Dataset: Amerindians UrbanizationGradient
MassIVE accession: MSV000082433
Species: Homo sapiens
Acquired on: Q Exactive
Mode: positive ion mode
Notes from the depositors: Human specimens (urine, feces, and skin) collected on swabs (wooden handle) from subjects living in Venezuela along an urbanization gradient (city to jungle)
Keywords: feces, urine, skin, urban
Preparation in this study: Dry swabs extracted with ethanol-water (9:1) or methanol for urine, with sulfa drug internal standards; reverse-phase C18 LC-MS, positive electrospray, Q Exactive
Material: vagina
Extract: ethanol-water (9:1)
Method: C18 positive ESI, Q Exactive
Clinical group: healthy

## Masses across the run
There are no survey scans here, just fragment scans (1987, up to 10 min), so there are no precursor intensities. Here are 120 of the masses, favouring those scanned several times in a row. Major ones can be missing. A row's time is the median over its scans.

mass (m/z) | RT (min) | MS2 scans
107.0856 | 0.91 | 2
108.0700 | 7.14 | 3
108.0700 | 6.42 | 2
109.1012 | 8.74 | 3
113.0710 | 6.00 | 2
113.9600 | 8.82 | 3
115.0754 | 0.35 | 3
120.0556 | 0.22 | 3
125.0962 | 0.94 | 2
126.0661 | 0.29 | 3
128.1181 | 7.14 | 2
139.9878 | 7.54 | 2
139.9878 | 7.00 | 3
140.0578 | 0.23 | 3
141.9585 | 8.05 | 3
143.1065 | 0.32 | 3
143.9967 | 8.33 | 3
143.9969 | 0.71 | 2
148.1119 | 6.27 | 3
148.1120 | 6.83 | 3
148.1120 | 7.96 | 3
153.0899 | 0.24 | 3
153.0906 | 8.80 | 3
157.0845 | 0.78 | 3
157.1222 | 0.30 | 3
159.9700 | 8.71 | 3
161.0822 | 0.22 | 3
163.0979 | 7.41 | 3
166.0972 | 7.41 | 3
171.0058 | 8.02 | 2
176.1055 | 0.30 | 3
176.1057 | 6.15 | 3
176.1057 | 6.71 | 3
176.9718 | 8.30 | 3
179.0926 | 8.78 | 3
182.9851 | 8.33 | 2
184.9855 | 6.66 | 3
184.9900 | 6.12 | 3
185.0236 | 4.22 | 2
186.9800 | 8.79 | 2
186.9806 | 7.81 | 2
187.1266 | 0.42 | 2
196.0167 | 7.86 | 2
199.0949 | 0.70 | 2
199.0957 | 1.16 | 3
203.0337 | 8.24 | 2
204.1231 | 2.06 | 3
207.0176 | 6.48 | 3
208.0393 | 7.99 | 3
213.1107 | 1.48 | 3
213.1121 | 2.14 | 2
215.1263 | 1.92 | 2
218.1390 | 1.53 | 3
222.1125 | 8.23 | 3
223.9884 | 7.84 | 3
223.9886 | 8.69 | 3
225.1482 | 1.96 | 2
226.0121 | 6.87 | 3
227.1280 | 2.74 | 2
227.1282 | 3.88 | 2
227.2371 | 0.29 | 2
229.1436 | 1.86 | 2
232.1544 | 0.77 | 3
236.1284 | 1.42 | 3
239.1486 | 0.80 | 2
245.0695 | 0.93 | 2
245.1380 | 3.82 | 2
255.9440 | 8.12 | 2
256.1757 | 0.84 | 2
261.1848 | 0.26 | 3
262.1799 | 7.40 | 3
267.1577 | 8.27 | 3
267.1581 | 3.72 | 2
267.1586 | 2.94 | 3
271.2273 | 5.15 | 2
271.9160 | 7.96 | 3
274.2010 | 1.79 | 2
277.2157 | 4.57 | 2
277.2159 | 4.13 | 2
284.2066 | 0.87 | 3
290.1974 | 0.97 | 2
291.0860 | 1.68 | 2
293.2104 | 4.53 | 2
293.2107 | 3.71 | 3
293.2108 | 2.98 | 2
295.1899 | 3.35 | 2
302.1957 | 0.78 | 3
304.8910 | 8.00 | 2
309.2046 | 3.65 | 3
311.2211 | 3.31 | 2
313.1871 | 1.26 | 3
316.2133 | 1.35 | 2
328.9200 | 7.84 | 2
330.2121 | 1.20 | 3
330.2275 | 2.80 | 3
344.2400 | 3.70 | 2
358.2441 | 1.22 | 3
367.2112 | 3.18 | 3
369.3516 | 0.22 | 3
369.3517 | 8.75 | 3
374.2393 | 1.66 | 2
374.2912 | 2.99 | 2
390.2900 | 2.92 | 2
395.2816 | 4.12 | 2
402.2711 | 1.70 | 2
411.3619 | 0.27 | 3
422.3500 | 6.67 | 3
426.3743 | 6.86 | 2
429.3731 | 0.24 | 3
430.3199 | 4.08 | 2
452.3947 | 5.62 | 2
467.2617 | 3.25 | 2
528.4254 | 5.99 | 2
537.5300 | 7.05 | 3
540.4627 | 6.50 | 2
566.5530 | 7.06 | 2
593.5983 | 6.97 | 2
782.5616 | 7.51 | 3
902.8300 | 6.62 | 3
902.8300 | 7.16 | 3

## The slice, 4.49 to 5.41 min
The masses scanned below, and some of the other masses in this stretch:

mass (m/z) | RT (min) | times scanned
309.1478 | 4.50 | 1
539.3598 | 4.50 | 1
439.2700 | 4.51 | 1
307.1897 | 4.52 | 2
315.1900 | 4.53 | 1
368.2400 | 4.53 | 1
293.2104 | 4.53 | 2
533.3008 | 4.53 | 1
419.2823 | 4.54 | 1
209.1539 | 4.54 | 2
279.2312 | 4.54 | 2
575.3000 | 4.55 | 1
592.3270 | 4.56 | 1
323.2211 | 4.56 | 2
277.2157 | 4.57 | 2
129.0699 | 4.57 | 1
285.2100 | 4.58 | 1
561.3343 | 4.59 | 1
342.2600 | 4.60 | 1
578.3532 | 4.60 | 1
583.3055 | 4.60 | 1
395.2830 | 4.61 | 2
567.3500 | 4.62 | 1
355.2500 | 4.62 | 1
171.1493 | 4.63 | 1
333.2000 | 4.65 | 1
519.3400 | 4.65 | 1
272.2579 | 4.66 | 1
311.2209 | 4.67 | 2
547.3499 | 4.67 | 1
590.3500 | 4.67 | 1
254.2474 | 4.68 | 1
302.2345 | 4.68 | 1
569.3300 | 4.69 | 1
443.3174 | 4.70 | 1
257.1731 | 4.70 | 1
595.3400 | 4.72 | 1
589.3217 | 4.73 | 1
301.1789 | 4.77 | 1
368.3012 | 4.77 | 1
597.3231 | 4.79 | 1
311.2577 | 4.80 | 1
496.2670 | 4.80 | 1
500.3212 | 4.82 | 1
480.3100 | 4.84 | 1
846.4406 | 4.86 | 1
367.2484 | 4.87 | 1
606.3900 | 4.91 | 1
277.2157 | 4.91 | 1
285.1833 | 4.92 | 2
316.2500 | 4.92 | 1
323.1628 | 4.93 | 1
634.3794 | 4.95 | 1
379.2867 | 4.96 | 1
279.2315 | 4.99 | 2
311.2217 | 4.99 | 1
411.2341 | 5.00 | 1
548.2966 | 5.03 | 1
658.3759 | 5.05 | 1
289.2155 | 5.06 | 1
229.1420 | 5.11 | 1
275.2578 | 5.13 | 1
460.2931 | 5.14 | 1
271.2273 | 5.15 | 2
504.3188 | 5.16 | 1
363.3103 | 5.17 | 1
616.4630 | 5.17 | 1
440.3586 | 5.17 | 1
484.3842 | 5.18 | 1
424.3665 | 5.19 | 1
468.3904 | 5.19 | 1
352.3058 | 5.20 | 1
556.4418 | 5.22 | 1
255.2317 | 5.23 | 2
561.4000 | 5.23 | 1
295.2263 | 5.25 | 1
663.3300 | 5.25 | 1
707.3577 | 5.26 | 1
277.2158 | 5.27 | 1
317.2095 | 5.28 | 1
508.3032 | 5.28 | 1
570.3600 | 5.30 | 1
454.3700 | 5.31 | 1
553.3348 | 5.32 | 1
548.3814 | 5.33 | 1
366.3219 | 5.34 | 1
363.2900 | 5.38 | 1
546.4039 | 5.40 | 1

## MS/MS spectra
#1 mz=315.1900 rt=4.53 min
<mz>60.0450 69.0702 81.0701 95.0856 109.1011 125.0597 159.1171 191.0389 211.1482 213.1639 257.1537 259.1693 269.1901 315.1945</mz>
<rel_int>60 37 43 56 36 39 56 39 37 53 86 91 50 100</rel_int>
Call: Small ions: 159.1171 C12H15+, 95.0856 C7H11+, 81.0701 C6H9+, 69.0702 C5H9+, 60.0450 C2H6NO+.

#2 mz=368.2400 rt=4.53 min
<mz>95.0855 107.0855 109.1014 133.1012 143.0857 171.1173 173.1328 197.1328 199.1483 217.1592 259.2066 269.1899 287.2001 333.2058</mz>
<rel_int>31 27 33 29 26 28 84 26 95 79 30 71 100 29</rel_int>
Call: Tentative composition C18H35NNaO5+. Another ion of the same compound would help confirm this. Confidence 0.72.

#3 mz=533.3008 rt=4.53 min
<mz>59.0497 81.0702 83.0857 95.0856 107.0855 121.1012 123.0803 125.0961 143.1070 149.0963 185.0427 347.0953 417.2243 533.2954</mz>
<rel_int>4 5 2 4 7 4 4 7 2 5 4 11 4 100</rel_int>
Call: Small ions: 143.1070 C8H15O2+, 107.0855 C8H11+, 95.0856 C7H11+, 81.0702 C6H9+, 59.0497 C3H7O+.

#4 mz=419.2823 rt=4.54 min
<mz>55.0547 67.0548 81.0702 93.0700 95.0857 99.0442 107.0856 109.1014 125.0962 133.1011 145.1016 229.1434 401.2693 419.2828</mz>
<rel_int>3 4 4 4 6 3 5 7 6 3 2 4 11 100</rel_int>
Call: Small ions: 109.1014 C8H13+, 107.0856 C8H11+, 95.0857 C7H11+, 93.0700 C7H9+, 81.0702 C6H9+.

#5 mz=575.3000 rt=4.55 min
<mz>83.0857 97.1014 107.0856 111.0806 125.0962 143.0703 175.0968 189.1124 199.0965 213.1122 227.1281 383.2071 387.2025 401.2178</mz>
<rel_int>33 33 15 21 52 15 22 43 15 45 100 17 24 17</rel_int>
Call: Small ions: 107.0856 C8H11+, 97.1014 C7H13+, 83.0857 C6H11+.

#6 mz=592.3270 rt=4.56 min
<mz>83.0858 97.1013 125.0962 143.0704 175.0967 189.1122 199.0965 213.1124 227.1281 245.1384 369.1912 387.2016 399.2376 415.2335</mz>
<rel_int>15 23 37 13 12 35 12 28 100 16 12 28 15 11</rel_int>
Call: Small ions: 97.1013 C7H13+, 83.0858 C6H11+. Formula candidates: C28H51NO10P+, score 0.10.

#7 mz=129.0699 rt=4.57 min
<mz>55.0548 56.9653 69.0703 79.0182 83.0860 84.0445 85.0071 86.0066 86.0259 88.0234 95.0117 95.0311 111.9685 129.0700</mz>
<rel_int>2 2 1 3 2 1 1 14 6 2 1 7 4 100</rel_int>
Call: Tentative composition C10H9+.

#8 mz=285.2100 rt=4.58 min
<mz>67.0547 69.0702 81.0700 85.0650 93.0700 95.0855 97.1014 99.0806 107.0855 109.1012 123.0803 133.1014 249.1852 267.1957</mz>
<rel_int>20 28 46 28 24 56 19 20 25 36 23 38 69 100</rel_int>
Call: Small ions: 109.1012 C8H13+, 95.0855 C7H11+, 85.0650 C5H9O+, 81.0700 C6H9+, 69.0702 C5H9+.

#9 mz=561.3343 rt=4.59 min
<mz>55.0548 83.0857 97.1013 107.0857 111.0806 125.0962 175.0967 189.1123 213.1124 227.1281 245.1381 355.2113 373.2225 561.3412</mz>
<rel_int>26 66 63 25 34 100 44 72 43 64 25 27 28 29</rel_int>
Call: Small ions: 107.0857 C8H11+, 97.1013 C7H13+, 83.0857 C6H11+, 55.0548 C4H7+.

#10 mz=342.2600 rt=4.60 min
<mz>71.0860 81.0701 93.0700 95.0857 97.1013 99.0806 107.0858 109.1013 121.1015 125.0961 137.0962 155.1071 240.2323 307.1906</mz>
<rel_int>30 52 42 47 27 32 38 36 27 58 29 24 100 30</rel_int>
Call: Tentative composition C17H37NNaO4+. Another ion of the same compound would help confirm this. Confidence 0.66.

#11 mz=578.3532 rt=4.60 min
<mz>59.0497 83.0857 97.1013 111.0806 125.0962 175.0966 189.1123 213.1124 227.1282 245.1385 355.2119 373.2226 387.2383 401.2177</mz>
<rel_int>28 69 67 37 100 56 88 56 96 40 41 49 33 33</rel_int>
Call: Tentative composition C28H52NO11+.

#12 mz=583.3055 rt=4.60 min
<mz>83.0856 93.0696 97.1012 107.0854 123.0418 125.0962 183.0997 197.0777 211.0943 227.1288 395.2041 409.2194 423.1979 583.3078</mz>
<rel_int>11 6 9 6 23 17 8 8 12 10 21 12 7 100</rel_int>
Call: Assigned product ions: 409.2194 C20H34NaO7+, 395.2041 C19H32NaO7+, 211.0943 C9H16NaO4+, 125.0962 C8H13O+, 123.0418 C5H8NaO2+, 83.0856 C6H11+. Tentative composition C28H48NaO11+. Confidence 0.57.

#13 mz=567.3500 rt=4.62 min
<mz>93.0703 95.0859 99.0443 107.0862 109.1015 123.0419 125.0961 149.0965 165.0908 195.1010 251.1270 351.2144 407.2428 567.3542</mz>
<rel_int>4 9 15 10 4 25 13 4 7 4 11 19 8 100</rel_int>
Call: Small ions: 109.1015 C8H13+, 107.0862 C8H11+, 99.0443 C5H7O2+, 95.0859 C7H11+, 93.0703 C7H9+. Formula candidates: C29H52NaO9+, score 0.20.

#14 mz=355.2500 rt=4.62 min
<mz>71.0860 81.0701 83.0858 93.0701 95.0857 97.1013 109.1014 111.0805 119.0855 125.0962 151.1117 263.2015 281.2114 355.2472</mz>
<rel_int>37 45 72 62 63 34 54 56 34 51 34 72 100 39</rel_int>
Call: Ion C20H35O5+, likely [M+H]+ of C20H34O5; structure open. Confidence 0.78.

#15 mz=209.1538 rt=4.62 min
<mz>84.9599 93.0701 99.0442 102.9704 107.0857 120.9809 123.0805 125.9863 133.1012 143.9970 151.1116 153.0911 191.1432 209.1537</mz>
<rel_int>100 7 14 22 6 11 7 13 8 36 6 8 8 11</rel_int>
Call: Ion C13H21O2+, likely [M+H]+ of C13H20O2; structure open. Some main peaks are unassigned, so the spectrum may be mixed.

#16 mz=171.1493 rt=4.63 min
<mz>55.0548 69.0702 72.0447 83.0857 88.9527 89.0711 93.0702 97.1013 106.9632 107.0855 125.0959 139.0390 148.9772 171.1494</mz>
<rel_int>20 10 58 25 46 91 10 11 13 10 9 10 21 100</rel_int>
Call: Assigned ions: 89.0711 C3H9N2O+, 83.0857 C6H11+, 72.0447 C3H6NO+. [M+H]+ of C9H18N2O, probably 3-Cyclohexyl-1,1-dimethylurea, CN(C)C(=O)NC1CCCCC1. Confidence 0.71.
Structure candidates for C9H18N2O [M+H]+, most likely first:
- 3-Cyclohexyl-1,1-dimethylurea, CN(C)C(=O)NC1CCCCC1 (71%)
- other (29%)

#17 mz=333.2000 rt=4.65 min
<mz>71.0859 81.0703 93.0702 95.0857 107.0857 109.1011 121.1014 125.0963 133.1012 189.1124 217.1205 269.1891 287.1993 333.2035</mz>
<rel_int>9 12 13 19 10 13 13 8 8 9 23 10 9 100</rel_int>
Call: Small ions: 109.1011 C8H13+, 107.0857 C8H11+, 95.0857 C7H11+, 93.0702 C7H9+, 81.0703 C6H9+.

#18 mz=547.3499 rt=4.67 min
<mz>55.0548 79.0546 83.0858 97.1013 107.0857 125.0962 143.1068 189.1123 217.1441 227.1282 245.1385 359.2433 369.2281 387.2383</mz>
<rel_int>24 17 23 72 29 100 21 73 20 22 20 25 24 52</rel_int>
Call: Small ions: 107.0857 C8H11+, 97.1013 C7H13+, 83.0858 C6H11+, 79.0546 C6H7+, 55.0548 C4H7+. Formula candidates: C28H51O10+, score 0.47; C27H52N2O7P+, score 0.19; C29H47N4O6+, score 0.10.

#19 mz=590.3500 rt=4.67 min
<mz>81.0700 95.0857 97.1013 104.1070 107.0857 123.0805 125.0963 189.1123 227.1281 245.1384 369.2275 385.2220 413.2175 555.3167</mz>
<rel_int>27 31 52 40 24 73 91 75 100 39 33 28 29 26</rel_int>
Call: Peaks explained: 227.1281 C12H19O4+, 189.1123 C9H17O4+, 125.0963 C8H13O+, 123.0805 C8H11O+. Tentative composition C29H52NO11+. Confidence 0.67.

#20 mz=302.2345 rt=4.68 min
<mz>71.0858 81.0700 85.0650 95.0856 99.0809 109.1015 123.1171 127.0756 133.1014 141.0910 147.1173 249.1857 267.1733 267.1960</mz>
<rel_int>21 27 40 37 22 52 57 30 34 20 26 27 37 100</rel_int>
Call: Tentative composition C16H32NO4+. Confidence 0.63.

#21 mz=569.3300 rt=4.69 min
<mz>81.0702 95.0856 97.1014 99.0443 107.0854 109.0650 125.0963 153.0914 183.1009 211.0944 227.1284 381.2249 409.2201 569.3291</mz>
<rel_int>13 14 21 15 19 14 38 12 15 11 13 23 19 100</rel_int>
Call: Tentative composition C28H50NaO10+.

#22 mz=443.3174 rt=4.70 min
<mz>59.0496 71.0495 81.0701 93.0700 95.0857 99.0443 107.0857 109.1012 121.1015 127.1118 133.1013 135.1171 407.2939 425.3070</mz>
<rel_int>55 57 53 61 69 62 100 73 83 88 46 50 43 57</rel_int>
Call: Precursor loses H2O to 425.3070. Ion formula C28H43O4+; adduct and structure open. A better scan would help confirm this. Confidence 0.92.

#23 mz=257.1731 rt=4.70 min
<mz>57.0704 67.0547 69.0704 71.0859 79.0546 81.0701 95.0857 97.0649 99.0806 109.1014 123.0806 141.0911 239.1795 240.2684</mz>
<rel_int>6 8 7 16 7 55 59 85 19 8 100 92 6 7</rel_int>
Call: Fragment formulas: 141.0911 C8H13O2+, 123.0806 C8H11O+, 97.0649 C6H9O+, 95.0857 C7H11+. Ion C14H25O4+, likely [M+H]+ of C14H24O4; structure open. Confidence 0.81.

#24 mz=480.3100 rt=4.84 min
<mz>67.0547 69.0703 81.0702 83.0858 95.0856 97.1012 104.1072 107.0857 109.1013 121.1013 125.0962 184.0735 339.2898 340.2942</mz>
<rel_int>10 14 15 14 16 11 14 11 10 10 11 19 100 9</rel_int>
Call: Precursor loses C2H8NO4P to 339.2898. Fragment formulas: 339.2898 C21H39O3+, 184.0735 C5H15NO4P+. Tentative composition C23H47NO7P+. Confidence 0.86.

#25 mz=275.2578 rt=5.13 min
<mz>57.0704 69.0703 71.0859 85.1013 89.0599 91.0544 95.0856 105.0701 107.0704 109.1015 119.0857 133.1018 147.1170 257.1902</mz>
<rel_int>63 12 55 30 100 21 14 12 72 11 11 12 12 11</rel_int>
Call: Fragment formulas: 107.0704 C4H11O3+, 95.0856 C7H11+, 85.1013 C6H13+, 71.0859 C5H11+, 69.0703 C5H9+, 57.0704 C4H9+. Likely 2-(2-dodecoxyethoxy)ethanol, CCCCCCCCCCCCOCCOCCO or a close isomer (C16H34O3, [M+H]+). Confidence 0.71.

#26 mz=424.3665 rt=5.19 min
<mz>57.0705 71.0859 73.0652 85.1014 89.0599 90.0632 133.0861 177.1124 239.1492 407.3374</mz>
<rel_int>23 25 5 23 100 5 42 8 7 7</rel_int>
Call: Tentatively Laureth-5, CCCCCCCCCCCCOCCOCCOCCOCCOCCO or a related isomer (C22H46O6, [M+NH4]+). Confidence 0.65.

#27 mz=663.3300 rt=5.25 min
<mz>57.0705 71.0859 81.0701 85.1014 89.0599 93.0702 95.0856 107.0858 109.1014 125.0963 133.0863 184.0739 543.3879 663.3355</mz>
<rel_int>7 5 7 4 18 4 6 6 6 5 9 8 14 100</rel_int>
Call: Small ions: 107.0858 C8H11+, 95.0856 C7H11+, 89.0599 C4H9O2+, 81.0701 C6H9+, 57.0705 C4H9+. Often a marker: 89.0599 (polyethylene glycol unit); isomers are possible.

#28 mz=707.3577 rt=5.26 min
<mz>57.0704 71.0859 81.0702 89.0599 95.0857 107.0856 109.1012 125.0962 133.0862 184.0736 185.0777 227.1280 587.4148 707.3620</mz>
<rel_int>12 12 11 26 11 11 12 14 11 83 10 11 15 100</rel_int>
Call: Small ions: 109.1012 C8H13+, 95.0857 C7H11+, 89.0599 C4H9O2+, 71.0859 C5H11+, 57.0704 C4H9+. Often a marker: 89.0599 (polyethylene glycol unit); isomers are possible.

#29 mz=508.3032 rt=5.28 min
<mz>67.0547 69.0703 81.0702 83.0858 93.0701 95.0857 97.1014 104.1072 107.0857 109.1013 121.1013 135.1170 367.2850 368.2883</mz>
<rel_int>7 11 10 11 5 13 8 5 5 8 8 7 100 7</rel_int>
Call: Peaks explained: 367.2850 C22H39O4+, 95.0857 C7H11+. Ion formula C24H47NO8P+; adduct and structure open. Confidence 1.00.

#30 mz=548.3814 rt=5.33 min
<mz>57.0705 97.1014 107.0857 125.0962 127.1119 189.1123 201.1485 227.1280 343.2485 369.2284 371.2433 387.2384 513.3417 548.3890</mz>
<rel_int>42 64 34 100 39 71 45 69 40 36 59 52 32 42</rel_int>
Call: Ion formula C28H54NO9+; adduct and structure open. Confidence 1.00. Class: Fatty Acyls.

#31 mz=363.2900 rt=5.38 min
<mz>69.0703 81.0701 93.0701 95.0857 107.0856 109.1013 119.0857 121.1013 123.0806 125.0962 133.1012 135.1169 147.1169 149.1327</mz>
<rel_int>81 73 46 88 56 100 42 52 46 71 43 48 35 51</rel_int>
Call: Assigned ions: 125.0962 C8H13O+, 109.1013 C8H13+, 107.0856 C8H11+, 95.0857 C7H11+, 81.0701 C6H9+, 69.0703 C5H9+. Ion formula C23H39O3+; adduct and structure open. Confidence 0.99.

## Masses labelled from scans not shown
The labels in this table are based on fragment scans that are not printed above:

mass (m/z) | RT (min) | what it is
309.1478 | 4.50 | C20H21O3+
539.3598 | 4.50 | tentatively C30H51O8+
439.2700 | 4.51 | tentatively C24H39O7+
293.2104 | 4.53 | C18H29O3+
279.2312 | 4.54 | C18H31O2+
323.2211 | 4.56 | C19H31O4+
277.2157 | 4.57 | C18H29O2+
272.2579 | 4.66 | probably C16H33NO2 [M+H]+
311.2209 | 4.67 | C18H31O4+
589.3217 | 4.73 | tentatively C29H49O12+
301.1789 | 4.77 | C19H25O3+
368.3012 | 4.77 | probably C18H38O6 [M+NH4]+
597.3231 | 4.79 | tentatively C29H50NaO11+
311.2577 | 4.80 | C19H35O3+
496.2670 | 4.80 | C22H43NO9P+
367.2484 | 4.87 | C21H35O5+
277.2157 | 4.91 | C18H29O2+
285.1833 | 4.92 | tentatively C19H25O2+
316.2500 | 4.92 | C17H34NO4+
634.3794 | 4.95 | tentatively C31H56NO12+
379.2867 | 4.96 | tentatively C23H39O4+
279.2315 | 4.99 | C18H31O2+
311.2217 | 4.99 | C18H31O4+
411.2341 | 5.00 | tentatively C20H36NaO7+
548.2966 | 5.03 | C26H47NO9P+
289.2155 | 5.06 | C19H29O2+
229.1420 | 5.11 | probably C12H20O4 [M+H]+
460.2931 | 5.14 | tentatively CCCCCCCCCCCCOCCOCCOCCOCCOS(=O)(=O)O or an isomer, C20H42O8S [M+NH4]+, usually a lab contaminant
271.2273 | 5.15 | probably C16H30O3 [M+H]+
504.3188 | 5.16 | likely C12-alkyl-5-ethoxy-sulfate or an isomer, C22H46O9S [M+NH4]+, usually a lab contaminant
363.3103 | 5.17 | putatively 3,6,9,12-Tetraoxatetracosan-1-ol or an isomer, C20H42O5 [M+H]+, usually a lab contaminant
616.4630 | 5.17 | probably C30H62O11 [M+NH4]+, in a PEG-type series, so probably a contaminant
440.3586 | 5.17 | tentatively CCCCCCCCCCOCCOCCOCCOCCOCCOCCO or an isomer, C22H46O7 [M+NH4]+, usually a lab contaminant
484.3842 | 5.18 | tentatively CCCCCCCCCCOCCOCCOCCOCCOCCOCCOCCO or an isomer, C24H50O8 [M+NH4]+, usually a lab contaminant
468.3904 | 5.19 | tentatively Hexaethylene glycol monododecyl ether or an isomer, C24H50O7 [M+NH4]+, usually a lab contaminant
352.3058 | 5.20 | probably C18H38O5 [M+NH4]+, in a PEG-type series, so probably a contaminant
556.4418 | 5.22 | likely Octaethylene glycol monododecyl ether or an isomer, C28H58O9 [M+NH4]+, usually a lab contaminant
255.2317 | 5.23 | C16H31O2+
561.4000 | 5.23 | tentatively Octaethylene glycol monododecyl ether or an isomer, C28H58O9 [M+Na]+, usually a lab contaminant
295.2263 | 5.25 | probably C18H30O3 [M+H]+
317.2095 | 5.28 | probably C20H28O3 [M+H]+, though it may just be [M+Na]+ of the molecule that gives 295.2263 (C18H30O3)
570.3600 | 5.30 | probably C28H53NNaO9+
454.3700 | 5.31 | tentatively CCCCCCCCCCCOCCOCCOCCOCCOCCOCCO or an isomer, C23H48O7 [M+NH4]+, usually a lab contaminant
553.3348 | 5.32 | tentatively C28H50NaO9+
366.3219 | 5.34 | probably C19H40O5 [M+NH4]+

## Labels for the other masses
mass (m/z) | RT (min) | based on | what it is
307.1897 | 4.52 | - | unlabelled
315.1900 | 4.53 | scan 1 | unlabelled
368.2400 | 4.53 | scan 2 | tentatively C18H35NNaO5+
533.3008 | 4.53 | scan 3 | unlabelled
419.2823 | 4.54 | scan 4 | unlabelled
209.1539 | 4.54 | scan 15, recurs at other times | probably C13H20O2 [M+H]+ (the spectrum may be mixed) (perhaps background, or a peak's tail)
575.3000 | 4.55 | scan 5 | unlabelled
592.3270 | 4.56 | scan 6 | unlabelled
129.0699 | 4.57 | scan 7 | tentatively C10H9+
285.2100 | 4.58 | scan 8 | unlabelled
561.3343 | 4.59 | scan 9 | unlabelled
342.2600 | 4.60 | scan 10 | tentatively C17H37NNaO4+
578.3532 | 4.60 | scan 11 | tentatively C28H52NO11+
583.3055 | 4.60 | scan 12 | tentatively C28H48NaO11+
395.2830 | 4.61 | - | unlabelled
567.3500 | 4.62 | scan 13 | unlabelled
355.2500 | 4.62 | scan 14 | probably C20H34O5 [M+H]+
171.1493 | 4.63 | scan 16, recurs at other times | likely 3-Cyclohexyl-1,1-dimethylurea, C9H18N2O [M+H]+ (perhaps background, or a peak's tail)
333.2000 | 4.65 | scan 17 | unlabelled
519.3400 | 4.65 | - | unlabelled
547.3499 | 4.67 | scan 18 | unlabelled
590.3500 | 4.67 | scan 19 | tentatively C29H52NO11+
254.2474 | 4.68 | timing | probably [M+H-H2O]+ of the molecule that gives 272.2579 (C16H33NO2)
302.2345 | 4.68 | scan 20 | tentatively C16H32NO4+
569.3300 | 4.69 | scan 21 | tentatively C28H50NaO10+
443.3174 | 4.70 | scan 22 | probably C28H43O4+
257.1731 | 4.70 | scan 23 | probably C14H24O4 [M+H]+
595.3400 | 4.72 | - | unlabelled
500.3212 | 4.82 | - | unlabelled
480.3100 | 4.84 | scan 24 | tentatively C23H47NO7P+
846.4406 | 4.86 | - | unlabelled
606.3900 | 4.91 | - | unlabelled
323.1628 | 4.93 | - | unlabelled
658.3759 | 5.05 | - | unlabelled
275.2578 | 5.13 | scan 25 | likely 2-(2-dodecoxyethoxy)ethanol or an isomer, C16H34O3 [M+H]+, usually a lab contaminant
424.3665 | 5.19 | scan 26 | tentatively Laureth-5 or an isomer, C22H46O6 [M+NH4]+, usually a lab contaminant
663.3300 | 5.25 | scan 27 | unlabelled
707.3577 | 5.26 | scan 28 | unlabelled
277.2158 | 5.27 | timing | probably [M+H-H2O]+ of the molecule that gives 295.2263 (C18H30O3)
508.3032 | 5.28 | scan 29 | C24H47NO8P+
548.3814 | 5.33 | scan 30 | C28H54NO9+
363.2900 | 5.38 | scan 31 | C23H39O3+
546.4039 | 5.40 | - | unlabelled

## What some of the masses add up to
- At 4.66 min, 2 masses probably come from one molecule, C16H33NO2: 272.2579 [M+H]+ and 254.2474 [M+H-H2O]+.
- At 5.25 min, 2 masses probably come from one molecule, C18H30O3: 295.2263 [M+H]+ and 277.2158 [M+H-H2O]+.